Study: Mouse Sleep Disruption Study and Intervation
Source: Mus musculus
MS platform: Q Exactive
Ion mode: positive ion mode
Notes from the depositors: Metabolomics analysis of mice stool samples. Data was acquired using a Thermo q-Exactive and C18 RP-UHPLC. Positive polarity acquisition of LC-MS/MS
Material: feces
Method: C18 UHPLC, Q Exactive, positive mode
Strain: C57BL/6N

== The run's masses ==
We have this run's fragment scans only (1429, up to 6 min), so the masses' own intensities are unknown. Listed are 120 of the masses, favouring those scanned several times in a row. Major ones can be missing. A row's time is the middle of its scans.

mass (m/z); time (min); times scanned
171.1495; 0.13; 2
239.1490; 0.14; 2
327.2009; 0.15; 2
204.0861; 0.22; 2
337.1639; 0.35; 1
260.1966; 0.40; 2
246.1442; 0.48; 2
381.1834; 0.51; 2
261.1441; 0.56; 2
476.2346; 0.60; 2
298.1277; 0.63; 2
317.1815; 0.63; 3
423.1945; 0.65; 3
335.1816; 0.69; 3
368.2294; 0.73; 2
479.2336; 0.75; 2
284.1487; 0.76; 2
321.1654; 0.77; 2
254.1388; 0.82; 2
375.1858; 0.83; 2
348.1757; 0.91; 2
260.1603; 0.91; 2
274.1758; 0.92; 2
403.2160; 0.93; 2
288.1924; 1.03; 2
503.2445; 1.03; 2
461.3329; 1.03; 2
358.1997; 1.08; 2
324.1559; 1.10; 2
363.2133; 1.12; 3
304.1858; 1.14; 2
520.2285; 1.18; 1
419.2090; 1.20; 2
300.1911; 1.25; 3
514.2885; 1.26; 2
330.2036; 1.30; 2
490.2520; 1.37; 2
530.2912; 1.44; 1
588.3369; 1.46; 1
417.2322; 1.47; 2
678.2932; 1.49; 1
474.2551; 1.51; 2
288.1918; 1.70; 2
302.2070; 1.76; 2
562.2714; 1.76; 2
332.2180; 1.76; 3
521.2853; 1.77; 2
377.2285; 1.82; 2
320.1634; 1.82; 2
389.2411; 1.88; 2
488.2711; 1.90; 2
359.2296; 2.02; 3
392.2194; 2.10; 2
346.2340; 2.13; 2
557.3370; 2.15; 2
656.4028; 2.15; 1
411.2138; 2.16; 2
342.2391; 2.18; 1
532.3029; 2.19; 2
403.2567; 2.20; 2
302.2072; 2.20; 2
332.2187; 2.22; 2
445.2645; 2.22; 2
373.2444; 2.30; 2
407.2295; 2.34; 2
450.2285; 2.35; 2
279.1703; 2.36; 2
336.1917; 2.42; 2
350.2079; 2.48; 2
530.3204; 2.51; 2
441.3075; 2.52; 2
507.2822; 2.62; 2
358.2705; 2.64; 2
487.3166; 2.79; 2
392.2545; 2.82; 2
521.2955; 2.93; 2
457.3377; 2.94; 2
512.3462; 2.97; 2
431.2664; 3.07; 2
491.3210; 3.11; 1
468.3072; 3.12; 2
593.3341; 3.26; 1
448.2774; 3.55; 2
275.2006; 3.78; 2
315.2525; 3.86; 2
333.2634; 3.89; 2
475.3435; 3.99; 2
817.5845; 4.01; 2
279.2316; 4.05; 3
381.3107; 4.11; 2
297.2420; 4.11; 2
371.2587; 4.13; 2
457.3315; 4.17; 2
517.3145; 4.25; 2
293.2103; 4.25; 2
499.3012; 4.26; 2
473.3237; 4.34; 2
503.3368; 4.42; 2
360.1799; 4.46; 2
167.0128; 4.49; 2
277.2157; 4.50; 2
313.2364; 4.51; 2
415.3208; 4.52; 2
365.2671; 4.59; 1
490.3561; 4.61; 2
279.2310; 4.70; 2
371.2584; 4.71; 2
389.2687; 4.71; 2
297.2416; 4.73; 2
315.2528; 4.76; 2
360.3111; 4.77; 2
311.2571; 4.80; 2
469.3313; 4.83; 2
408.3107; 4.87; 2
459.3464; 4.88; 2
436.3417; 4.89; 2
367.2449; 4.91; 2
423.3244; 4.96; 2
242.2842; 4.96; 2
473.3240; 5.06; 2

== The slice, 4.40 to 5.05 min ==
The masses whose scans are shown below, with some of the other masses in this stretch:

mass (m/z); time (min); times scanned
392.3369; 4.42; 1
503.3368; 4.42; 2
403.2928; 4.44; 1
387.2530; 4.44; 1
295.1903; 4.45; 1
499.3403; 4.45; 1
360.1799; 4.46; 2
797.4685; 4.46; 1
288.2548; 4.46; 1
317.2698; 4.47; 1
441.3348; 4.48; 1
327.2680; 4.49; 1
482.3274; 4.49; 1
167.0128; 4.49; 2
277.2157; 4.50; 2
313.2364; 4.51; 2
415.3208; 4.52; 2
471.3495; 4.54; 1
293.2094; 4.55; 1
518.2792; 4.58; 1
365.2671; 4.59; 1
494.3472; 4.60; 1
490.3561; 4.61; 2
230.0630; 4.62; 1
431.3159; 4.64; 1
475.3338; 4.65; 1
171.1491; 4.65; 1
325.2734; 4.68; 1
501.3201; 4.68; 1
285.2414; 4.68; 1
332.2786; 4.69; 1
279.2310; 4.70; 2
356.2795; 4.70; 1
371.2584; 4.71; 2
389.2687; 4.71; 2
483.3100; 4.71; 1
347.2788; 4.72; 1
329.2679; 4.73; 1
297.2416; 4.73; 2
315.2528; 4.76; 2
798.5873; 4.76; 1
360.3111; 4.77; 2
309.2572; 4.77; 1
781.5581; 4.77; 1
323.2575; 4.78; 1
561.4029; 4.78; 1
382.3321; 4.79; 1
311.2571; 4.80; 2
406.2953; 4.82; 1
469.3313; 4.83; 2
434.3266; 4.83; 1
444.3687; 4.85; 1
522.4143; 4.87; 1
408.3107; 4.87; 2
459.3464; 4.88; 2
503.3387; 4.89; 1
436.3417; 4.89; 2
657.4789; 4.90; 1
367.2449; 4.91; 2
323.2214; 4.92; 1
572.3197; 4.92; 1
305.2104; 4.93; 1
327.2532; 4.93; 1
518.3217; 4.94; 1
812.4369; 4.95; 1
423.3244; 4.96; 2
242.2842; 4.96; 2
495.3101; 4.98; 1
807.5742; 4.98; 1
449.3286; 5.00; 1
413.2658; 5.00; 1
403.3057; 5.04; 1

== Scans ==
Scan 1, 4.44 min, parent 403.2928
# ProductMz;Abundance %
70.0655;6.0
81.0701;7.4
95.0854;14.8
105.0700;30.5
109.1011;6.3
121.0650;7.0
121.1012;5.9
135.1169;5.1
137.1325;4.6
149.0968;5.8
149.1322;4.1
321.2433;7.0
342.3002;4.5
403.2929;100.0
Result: Ion formula C22H40N2NaO3+; adduct and structure open. This ion alone may not settle the call. (p = 0.90).
Peak assignments:
  70.0655 C4H8N+
  81.0701 C6H9+
  95.0854 C7H11+
  105.0700 C8H9+
  109.1011 C8H13+
  121.0650 C8H9O+
  121.1012 C9H13+
  135.1169 C10H15+
  137.1325 C10H17+
  149.0968 C10H13O+
  149.1322 C11H17+
  321.2433 C20H33O3+ (C2H7N2Na lost)
  403.2929 precursor

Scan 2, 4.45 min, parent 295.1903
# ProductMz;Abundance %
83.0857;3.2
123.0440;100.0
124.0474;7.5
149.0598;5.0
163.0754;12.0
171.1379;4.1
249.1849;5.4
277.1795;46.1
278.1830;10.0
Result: Ion C17H27O4+, likely [M+H]+ of C17H26O4; structure open. (p = 0.99).
Peak assignments:
  123.0440 C7H7O2+
  149.0598 C9H9O2+
  163.0754 C10H11O2+
  171.1379 C10H19O2+
  249.1849 C16H25O2+ (CH2O2 lost)
  277.1795 C17H25O3+ (H2O lost)
Ranked candidates for C17H26O4 [M+H]+:
  0.20 O=C(O)CCCCCCCCCCc1cc(O)cc(O)c1 (in silico)
  0.04 11-(3,4-dihydroxyphenyl)undecanoic acid, O=C(O)CCCCCCCCCCc1ccc(O)c(O)c1
  0.76 none of these

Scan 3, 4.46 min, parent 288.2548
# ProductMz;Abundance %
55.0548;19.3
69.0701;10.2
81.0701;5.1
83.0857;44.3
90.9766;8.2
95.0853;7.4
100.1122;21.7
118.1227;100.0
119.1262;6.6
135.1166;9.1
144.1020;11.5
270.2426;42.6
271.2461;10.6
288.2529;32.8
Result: Ion C16H34NO3+, likely [M+H]+ of C16H33NO3; structure open. (p = 0.96). Likely class: Fatty Acyls.
Peak assignments:
  55.0548 C4H7+
  69.0701 C5H9+
  81.0701 C6H9+
  83.0857 C6H11+
  95.0853 C7H11+
  100.1122 C6H14N+
  118.1227 C6H16NO+
  135.1166 C10H15+
  144.1020 C7H14NO2+
  270.2426 C16H32NO2+ (H2O lost)
  288.2529 precursor

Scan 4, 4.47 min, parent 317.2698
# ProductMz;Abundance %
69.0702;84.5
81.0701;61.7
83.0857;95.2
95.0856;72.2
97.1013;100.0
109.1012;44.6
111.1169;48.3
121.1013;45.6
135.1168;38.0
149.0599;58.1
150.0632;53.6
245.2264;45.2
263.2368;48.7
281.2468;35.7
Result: Ion C18H37O4+, likely [M+H]+ of C18H36O4; structure open. (p = 0.96). Likely class: Fatty Acyls.
Peak assignments:
  69.0702 C5H9+
  81.0701 C6H9+
  83.0857 C6H11+
  95.0856 C7H11+
  97.1013 C7H13+
  109.1012 C8H13+
  111.1169 C8H15+
  121.1013 C9H13+
  135.1168 C10H15+
  245.2264 C18H29+
  263.2368 C18H31O+ (3 H2O lost)
  281.2468 C18H33O2+ (2 H2O lost)

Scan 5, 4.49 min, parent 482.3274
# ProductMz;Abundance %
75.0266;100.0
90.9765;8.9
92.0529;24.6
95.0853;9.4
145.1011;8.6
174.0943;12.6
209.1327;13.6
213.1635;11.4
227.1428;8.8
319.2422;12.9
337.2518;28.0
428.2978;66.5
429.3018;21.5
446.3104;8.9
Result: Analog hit: Met-CA | CSCCC(NC(=O)CCC(C)C1CCC2C3C(O)CC4CC(O)CCC4(C)C3CC(O)C12C)C(=O)O | [M+H]+ | delta -58.0055 | -C2H2O2. 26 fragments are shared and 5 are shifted. Formula C27H47NO4S, [M+H]+. The link is tentative.
Peak assignments:
  75.0266 C3H7S+
  92.0529 C3H10NS+
  95.0853 C7H11+
  145.1011 C11H13+
  174.0943 C8H16NOS+
  209.1327 C16H17+
  213.1635 C16H21+
  227.1428 C16H19O+
  319.2422 C24H31+
  337.2518 C24H33O+
  428.2978 C27H42NOS+ (3 H2O lost)
  446.3104 C27H44NO2S+ (2 H2O lost)

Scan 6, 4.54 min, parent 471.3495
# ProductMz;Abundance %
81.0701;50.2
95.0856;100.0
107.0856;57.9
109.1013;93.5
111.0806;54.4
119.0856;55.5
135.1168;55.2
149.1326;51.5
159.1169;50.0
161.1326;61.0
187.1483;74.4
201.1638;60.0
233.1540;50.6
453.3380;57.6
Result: Ion C30H47O4+, likely [M+H]+ of C30H46O4; structure open. (p = 0.79). Likely class: Prenol lipids.
Peak assignments:
  81.0701 C6H9+
  95.0856 C7H11+
  107.0856 C8H11+
  109.1013 C8H13+
  111.0806 C7H11O+
  119.0856 C9H11+
  135.1168 C10H15+
  149.1326 C11H17+
  159.1169 C12H15+
  161.1326 C12H17+
  187.1483 C14H19+
  201.1638 C15H21+
  233.1540 C15H21O2+
  453.3380 C30H45O3+ (H2O lost)

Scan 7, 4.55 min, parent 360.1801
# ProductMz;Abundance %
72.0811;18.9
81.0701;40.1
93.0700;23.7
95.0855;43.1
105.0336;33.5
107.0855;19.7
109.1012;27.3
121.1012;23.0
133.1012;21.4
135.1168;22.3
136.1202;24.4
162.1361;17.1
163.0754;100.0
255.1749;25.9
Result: Ion C20H26NO5+, likely [M+NH4]+ of C20H22O5; structure open. (p = 0.91). Likely class: Benzene and substituted derivatives.
Peak assignments:
  81.0701 C6H9+
  93.0700 C7H9+
  95.0855 C7H11+
  105.0336 C7H5O+
  107.0855 C8H11+
  109.1012 C8H13+
  121.1012 C9H13+
  133.1012 C10H13+
  135.1168 C10H15+
  163.0754 C10H11O2+
  255.1749 C18H23O+

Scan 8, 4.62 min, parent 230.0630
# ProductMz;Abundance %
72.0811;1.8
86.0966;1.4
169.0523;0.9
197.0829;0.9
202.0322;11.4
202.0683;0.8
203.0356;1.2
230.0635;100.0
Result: Ion C13H12NOS+, likely [M+H]+ of C13H11NOS; structure open. (p = 0.88).
Peak assignments:
  202.0322 C11H8NOS+ (C2H4 lost)
  202.0683 C12H12NS+ (CO lost)
  230.0635 precursor
Ranked candidates for C13H11NOS [M+H]+:
  0.20 CCN1C(=O)c2cccc3c(S)ccc1c23 (in silico)
  0.80 none of these

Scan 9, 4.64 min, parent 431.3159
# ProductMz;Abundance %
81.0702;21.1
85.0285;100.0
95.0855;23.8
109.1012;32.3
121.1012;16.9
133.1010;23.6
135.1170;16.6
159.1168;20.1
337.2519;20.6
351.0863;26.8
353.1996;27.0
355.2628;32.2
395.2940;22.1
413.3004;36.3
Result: Ion formula C27H43O4+; adduct and structure open. (p = 0.98).
Peak assignments:
  81.0702 C6H9+
  85.0285 C4H5O2+
  95.0855 C7H11+
  109.1012 C8H13+
  121.1012 C9H13+
  133.1010 C10H13+
  135.1170 C10H15+
  159.1168 C12H15+
  337.2519 C24H33O+
  355.2628 C24H35O2+ (C3H8O2 lost)
  395.2940 C27H39O2+ (2 H2O lost)

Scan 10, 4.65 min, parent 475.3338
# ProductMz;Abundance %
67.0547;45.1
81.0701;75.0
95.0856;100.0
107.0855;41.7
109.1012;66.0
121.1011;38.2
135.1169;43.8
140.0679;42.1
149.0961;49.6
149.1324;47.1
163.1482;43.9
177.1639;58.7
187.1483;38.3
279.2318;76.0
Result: Ranked ion formulas (unconfirmed): C29H48O3P+, score 0.12. Low-mass fragments fit 163.1482 C12H19+, 149.1324 C11H17+, 135.1169 C10H15+, 121.1011 C9H13+, 109.1012 C8H13+, 107.0855 C8H11+, 95.0856 C7H11+, 81.0701 C6H9+, 67.0547 C5H7+.

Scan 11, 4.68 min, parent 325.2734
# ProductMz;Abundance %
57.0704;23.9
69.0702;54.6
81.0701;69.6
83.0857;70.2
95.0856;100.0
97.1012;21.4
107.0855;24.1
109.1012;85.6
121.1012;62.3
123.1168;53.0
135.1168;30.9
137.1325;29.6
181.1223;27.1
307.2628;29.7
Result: Ion formula C20H37O3+; adduct and structure open. (p = 0.99).
Peak assignments:
  57.0704 C4H9+
  69.0702 C5H9+
  81.0701 C6H9+
  83.0857 C6H11+
  95.0856 C7H11+
  97.1012 C7H13+
  107.0855 C8H11+
  109.1012 C8H13+
  121.1012 C9H13+
  123.1168 C9H15+
  135.1168 C10H15+
  137.1325 C10H17+
  181.1223 C11H17O2+
  307.2628 C20H35O2+ (H2O lost)

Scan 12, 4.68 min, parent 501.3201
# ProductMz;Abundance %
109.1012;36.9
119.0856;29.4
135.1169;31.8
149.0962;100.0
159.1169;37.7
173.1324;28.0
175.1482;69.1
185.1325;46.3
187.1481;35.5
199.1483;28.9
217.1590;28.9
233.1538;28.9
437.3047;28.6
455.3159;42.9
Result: Ion C30H45O6+, likely [M+H]+ of C30H44O6; structure open. (p = 0.97). Likely class: Prenol lipids.
Peak assignments:
  109.1012 C8H13+
  119.0856 C9H11+
  135.1169 C10H15+
  149.0962 C10H13O+
  159.1169 C12H15+
  173.1324 C13H17+
  175.1482 C13H19+
  185.1325 C14H17+
  187.1481 C14H19+
  199.1483 C15H19+
  217.1590 C15H21O+
  233.1538 C15H21O2+
  437.3047 C29H41O3+ (CH2O2 + H2O lost)
  455.3159 C29H43O4+ (CH2O2 lost)
Ranked candidates for C30H44O6 [M+H]+:
  0.08 Diospyric acid a, C=C1CCC2(C(=O)O)CCC3(C)C(=CCC4C5(C)CCC(O)C(C)(C(=O)O)C5CCC43C)C2C1(C)O
  0.04 CC1=C(C)C2C3=CCC4C5(C)CC(O)C(O)C(C)(C(=O)O)C5CCC4(C)C3(C)CCC2C(C(=O)O)C1
  0.04 CC1CC(=O)C2(C)CCC3(C)C(=C(O)C(=O)C4C5(C)CCC(O)C(C)(C(=O)O)C5CCC43C)C2C1C
  0.03 CC1(C)C=C2C3=CCC4C5(C)CC(O)C(O)C(C)(C(=O)O)C5CCC4(C)C3(C)CCC2(C(=O)O)CC1
  0.81 none of these

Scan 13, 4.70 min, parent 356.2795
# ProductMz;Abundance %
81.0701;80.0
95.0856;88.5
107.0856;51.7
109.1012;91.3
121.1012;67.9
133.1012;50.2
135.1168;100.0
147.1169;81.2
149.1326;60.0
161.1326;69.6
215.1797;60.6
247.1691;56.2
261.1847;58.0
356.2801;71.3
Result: Best ion formula, uncertain: C20H38NO4+. (p = 0.70).
Peak assignments:
  81.0701 C6H9+
  95.0856 C7H11+
  107.0856 C8H11+
  109.1012 C8H13+
  121.1012 C9H13+
  133.1012 C10H13+
  135.1168 C10H15+
  147.1169 C11H15+
  149.1326 C11H17+
  161.1326 C12H17+
  261.1847 C17H25O2+
  356.2801 precursor

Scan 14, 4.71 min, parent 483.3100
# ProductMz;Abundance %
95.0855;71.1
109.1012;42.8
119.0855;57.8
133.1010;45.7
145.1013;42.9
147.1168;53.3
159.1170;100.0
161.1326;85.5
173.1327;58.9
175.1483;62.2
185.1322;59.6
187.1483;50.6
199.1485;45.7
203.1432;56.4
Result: Elutes with scan 12, and together they fit one molecule, C30H44O6, as [M+H]+ there and [M+H-H2O]+ here. The ion is then C30H43O5+.
Peak assignments:
  95.0855 C7H11+
  109.1012 C8H13+
  119.0855 C9H11+
  133.1010 C10H13+
  145.1013 C11H13+
  147.1168 C11H15+
  159.1170 C12H15+
  161.1326 C12H17+
  173.1327 C13H17+
  175.1483 C13H19+
  185.1322 C14H17+
  187.1483 C14H19+
  199.1485 C15H19+
  203.1432 C14H19O+

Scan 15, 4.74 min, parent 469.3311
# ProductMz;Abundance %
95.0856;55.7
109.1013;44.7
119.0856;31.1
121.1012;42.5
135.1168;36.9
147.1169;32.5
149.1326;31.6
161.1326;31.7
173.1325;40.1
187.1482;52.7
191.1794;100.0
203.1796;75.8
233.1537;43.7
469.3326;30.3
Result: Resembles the [M+H-H2O]+ spectrum of 3-O-acetyl-11-hydroxy-beta-boswellic acid (CC(=O)OC1CCC2(C)C(CCC3(C)C2C(O)C=C2C4C(C)C(C)CCC4(C)CCC23C)C1(C)C(=O)O, m/z 497.3625); the precursor differs by -C2H4. 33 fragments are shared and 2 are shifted. Ion formula C30H45O4+. Treat the relationship as a lead only.
Peak assignments:
  95.0856 C7H11+
  109.1013 C8H13+
  119.0856 C9H11+
  121.1012 C9H13+
  135.1168 C10H15+
  147.1169 C11H15+
  149.1326 C11H17+
  161.1326 C12H17+
  173.1325 C13H17+
  187.1482 C14H19+
  191.1794 C14H23+
  203.1796 C15H23+
  233.1537 C15H21O2+
  469.3326 precursor

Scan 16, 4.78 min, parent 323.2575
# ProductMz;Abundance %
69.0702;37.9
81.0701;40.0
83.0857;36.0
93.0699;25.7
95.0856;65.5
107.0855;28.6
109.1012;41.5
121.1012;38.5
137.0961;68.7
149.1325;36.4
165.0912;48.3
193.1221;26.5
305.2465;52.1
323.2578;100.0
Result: Ion formula C20H35O3+; adduct and structure open. (p = 1.00).
Peak assignments:
  69.0702 C5H9+
  81.0701 C6H9+
  83.0857 C6H11+
  93.0699 C7H9+
  95.0856 C7H11+
  107.0855 C8H11+
  109.1012 C8H13+
  121.1012 C9H13+
  137.0961 C9H13O+
  149.1325 C11H17+
  165.0912 C10H13O2+
  193.1221 C12H17O2+
  305.2465 C20H33O2+ (H2O lost)
  323.2578 precursor

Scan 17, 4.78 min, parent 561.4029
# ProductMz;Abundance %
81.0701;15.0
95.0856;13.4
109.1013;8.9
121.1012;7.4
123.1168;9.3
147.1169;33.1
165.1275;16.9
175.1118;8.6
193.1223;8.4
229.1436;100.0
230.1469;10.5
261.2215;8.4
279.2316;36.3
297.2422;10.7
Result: Ion C30H57O9+, likely [M+H]+ of C30H56O9; structure open. (p = 0.95).
Peak assignments:
  81.0701 C6H9+
  95.0856 C7H11+
  109.1013 C8H13+
  121.1012 C9H13+
  123.1168 C9H15+
  147.1169 C11H15+
  165.1275 C11H17O+
  175.1118 C12H15O+
  193.1223 C12H17O2+
  229.1436 C12H21O4+
  261.2215 C18H29O+
  279.2316 C18H31O2+
  297.2422 C18H33O3+

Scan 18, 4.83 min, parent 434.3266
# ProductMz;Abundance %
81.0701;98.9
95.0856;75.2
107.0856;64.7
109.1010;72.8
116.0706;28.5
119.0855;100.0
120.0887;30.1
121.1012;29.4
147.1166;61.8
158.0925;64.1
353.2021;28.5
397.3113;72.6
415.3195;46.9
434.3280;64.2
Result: Ion formula C26H44NO4+; adduct and structure open. (p = 0.99).
Peak assignments:
  81.0701 C6H9+
  95.0856 C7H11+
  107.0856 C8H11+
  109.1010 C8H13+
  119.0855 C9H11+
  121.1012 C9H13+
  147.1166 C11H15+
  434.3280 precursor

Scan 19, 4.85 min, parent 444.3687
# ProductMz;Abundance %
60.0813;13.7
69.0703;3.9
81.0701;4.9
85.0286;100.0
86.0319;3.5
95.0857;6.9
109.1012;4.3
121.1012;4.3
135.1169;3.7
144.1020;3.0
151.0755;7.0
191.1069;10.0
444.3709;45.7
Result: Fragments are those of a acylcarnitine. Mass fits CAR 18:0;O, C25H49NO5, as [M+H]+.
Peak assignments:
  60.0813 C3H10N+
  81.0701 C6H9+
  85.0286 C4H5O2+
  95.0857 C7H11+
  109.1012 C8H13+
  121.1012 C9H13+
  151.0755 C9H11O2+
  191.1069 C12H15O2+
  444.3709 precursor

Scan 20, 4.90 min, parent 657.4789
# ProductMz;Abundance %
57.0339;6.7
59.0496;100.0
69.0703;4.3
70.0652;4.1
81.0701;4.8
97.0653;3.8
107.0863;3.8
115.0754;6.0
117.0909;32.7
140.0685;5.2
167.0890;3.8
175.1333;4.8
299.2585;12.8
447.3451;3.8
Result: Likely PPG (11), CC(O)COC(C)COC(C)COC(C)COC(C)COC(C)COC(C)COC(C)COC(C)COC(C)COC(C)CO (C33H68O12, [M+H]+). (p = 0.89). Likely class: Organooxygen compounds.
Peak assignments:
  57.0339 C3H5O+
  59.0496 C3H7O+
  69.0703 C5H9+
  81.0701 C6H9+
  115.0754 C6H11O2+
  117.0909 C6H13O2+
  175.1333 C9H19O3+
  299.2585 C18H35O3+
Ranked candidates for C33H68O12 [M+H]+:
  0.89 PPG (11), CC(O)COC(C)COC(C)COC(C)COC(C)COC(C)COC(C)COC(C)COC(C)COC(C)COC(C)CO
  0.11 none of these

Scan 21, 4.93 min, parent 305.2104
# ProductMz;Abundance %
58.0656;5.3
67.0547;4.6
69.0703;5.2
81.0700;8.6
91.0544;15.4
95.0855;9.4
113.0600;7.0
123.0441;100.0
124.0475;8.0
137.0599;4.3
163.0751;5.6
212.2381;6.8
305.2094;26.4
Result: Ion formula C19H29O3+; adduct and structure open. (p = 0.95). Likely class: Phenols.
Peak assignments:
  67.0547 C5H7+
  69.0703 C5H9+
  81.0700 C6H9+
  91.0544 C7H7+
  95.0855 C7H11+
  113.0600 C6H9O2+
  123.0441 C7H7O2+
  137.0599 C8H9O2+
  163.0751 C10H11O2+
  305.2094 precursor

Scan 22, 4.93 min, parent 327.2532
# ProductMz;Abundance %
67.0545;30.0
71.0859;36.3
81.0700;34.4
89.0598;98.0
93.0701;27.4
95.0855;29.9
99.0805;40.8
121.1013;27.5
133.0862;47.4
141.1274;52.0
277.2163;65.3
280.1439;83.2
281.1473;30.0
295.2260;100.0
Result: Ion C19H35O4+, likely [M+H]+ of C19H34O4; structure open. (p = 0.99).
Peak assignments:
  67.0545 C5H7+
  71.0859 C5H11+
  81.0700 C6H9+
  93.0701 C7H9+
  95.0855 C7H11+
  99.0805 C6H11O+
  121.1013 C9H13+
  141.1274 C9H17O+
  277.2163 C18H29O2+
  295.2260 C18H31O3+ (CH4O lost)

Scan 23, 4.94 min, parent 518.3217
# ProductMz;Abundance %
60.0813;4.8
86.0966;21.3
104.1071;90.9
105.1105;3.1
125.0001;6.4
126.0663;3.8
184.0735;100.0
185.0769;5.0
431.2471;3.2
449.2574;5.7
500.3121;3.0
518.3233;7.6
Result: Level 3: LPC 18:3 | C26H48NO7P | [M+H]+.
Peak assignments:
  60.0813 C3H10N+
  86.0966 C5H12N+
  104.1071 C5H14NO+
  125.0001 C2H6O4P+
  184.0735 C5H15NO4P+
  518.3233 precursor

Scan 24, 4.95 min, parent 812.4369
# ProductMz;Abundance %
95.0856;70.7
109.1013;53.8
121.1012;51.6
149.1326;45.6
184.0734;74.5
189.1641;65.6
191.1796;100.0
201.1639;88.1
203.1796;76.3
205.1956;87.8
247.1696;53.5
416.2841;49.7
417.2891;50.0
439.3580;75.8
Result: Low-mass fragments fit 149.1326 C11H17+, 121.1012 C9H13+, 109.1013 C8H13+, 95.0856 C7H11+.

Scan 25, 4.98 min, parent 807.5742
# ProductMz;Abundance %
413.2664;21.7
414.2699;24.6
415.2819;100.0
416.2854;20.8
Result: Ion formula C48H80NaO8+; adduct and structure open. (p = 1.00). Likely class: Steroids and steroid derivatives.
Peak assignments:
  413.2664 C24H38NaO4+
  415.2819 C24H40NaO4+

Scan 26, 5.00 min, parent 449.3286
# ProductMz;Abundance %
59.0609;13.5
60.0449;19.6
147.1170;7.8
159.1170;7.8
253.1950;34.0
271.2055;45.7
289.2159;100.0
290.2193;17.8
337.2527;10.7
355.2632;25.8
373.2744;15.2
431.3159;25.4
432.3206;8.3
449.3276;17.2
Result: Ion C27H45O5+, likely [M+H]+ of C27H44O5; structure open. (p = 0.98).
Peak assignments:
  147.1170 C11H15+
  159.1170 C12H15+
  271.2055 C19H27O+
  289.2159 C19H29O2+
  337.2527 C24H33O+
  355.2632 C24H35O2+
  373.2744 C24H37O3+ (C3H8O2 lost)
  431.3159 C27H43O4+ (H2O lost)
  449.3276 precursor

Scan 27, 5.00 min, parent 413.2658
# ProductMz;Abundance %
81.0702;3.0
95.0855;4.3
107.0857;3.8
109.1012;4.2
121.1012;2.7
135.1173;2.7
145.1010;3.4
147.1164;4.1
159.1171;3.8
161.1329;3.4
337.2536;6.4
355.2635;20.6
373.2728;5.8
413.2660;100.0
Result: Ion formula C24H38NaO4+; adduct and structure open. (p = 1.00). Likely class: Steroids and steroid derivatives.
Peak assignments:
  81.0702 C6H9+
  95.0855 C7H11+
  107.0857 C8H11+
  109.1012 C8H13+
  121.1012 C9H13+
  135.1173 C10H15+
  145.1010 C11H13+
  147.1164 C11H15+
  159.1171 C12H15+
  161.1329 C12H17+
  337.2536 C24H33O+
  355.2635 C24H35O2+
  413.2660 precursor

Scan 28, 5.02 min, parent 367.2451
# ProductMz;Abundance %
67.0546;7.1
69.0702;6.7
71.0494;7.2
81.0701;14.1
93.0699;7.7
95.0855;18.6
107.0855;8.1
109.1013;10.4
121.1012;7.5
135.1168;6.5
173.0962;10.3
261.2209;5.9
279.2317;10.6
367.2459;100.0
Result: Ion C19H36NaO5+, likely [M+Na]+ of C19H36O5; structure open. This ion alone may not settle the call. (p = 0.90).
Peak assignments:
  67.0546 C5H7+
  69.0702 C5H9+
  71.0494 C4H7O+
  81.0701 C6H9+
  93.0699 C7H9+
  95.0855 C7H11+
  107.0855 C8H11+
  109.1013 C8H13+
  121.1012 C9H13+
  135.1168 C10H15+
  173.0962 C12H13O+
  261.2209 C18H29O+
  279.2317 C18H31O2+
  367.2459 precursor

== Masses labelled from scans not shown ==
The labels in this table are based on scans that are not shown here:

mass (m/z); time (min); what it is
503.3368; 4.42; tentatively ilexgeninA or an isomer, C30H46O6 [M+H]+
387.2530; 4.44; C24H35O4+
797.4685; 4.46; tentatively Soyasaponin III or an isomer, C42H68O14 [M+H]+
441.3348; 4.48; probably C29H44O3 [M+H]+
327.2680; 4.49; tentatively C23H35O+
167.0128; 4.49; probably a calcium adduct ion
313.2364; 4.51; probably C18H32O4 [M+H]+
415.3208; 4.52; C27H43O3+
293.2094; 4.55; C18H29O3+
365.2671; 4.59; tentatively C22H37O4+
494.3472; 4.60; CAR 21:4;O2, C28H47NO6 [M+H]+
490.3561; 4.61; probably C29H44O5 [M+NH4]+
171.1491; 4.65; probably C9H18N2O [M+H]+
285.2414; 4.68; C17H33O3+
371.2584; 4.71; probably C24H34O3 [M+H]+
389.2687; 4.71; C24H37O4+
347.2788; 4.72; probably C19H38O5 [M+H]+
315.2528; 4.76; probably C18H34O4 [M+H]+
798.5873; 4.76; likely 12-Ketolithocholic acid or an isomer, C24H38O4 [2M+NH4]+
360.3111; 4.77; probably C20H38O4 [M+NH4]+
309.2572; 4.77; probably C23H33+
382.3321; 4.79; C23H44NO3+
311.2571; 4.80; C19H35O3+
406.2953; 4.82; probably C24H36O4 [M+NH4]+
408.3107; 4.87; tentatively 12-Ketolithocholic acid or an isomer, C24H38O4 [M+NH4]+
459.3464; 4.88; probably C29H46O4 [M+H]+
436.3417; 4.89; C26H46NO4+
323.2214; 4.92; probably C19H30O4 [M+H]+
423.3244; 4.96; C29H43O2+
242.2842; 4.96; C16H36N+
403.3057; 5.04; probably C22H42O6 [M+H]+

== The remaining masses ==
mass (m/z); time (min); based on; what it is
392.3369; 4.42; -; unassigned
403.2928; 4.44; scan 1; probably C22H40N2NaO3+
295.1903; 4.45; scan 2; probably C17H26O4 [M+H]+
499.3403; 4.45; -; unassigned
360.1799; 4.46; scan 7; probably C20H22O5 [M+NH4]+
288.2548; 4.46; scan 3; probably C16H33NO3 [M+H]+
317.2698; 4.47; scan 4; probably C18H36O4 [M+H]+
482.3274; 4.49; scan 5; probably C27H47NO4S [M+H]+
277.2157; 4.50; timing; probably [M+H-2H2O]+ of the molecule that gives 313.2364 (C18H32O4)
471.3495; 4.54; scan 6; probably C30H46O4 [M+H]+
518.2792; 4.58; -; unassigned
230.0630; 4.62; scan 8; probably C13H11NOS [M+H]+
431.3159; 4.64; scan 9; C27H43O4+
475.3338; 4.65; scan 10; unassigned
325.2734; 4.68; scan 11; C20H37O3+
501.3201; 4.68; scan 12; probably C30H44O6 [M+H]+
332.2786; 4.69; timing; probably [M+NH4]+ of the molecule that gives 315.2528 (C18H34O4)
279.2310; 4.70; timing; probably [M+H-2H2O]+ of the molecule that gives 315.2528 (C18H34O4)
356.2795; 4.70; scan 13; tentatively C20H38NO4+
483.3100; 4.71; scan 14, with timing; probably [M+H-H2O]+ of the molecule that gives 501.3201 (C30H44O6)
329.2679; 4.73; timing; probably [M+H-H2O]+ of the molecule that gives 347.2788 (C19H38O5)
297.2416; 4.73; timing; probably [M+H-H2O]+ of the molecule that gives 315.2528 (C18H34O4)
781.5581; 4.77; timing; probably [2M+H]+ of the molecule that gives 798.5873 (likely 12-Ketolithocholic acid or an isomer)
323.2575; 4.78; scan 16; C20H35O3+
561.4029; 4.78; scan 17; probably C30H56O9 [M+H]+
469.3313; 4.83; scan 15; C30H45O4+
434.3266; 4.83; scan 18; C26H44NO4+
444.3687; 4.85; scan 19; CAR 18:0;O, C25H49NO5 [M+H]+
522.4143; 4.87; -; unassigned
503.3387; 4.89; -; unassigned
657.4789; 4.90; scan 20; likely PPG (11), C33H68O12 [M+H]+, usually a lab contaminant
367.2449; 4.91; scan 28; probably C19H36O5 [M+Na]+
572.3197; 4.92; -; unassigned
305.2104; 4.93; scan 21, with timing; probably [M+H-H2O]+ of the molecule that gives 323.2214 (C19H30O4)
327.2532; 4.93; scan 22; probably C19H34O4 [M+H]+
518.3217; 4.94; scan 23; LPC 18:3, C26H48NO7P [M+H]+
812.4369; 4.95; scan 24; unassigned
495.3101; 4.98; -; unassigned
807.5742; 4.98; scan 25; C48H80NaO8+
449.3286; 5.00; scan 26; probably C27H44O5 [M+H]+
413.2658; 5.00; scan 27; C24H38NaO4+

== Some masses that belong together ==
- At 4.51 min, 2 masses probably come from one molecule, C18H32O4: 313.2364 [M+H]+ and 277.2157 [M+H-2H2O]+.
- At 4.68 min, 2 masses probably come from one molecule, C30H44O6: 501.3201 [M+H]+ and 483.3100 [M+H-H2O]+.
- At 4.72 min, 2 masses probably come from one molecule, C19H38O5: 347.2788 [M+H]+ and 329.2679 [M+H-H2O]+.
- At 4.76 min, 4 masses probably come from one molecule, C18H34O4: 315.2528 [M+H]+, 332.2786 [M+NH4]+, 297.2416 [M+H-H2O]+ and 279.2310 [M+H-2H2O]+.
- At 4.76 min, 2 masses probably come from one molecule, likely 12-Ketolithocholic acid or an isomer (C24H38O4): 798.5873 [2M+NH4]+ and 781.5581 [2M+H]+.
- At 4.92 min, 2 masses probably come from one molecule, C19H30O4: 323.2214 [M+H]+ and 305.2104 [M+H-H2O]+.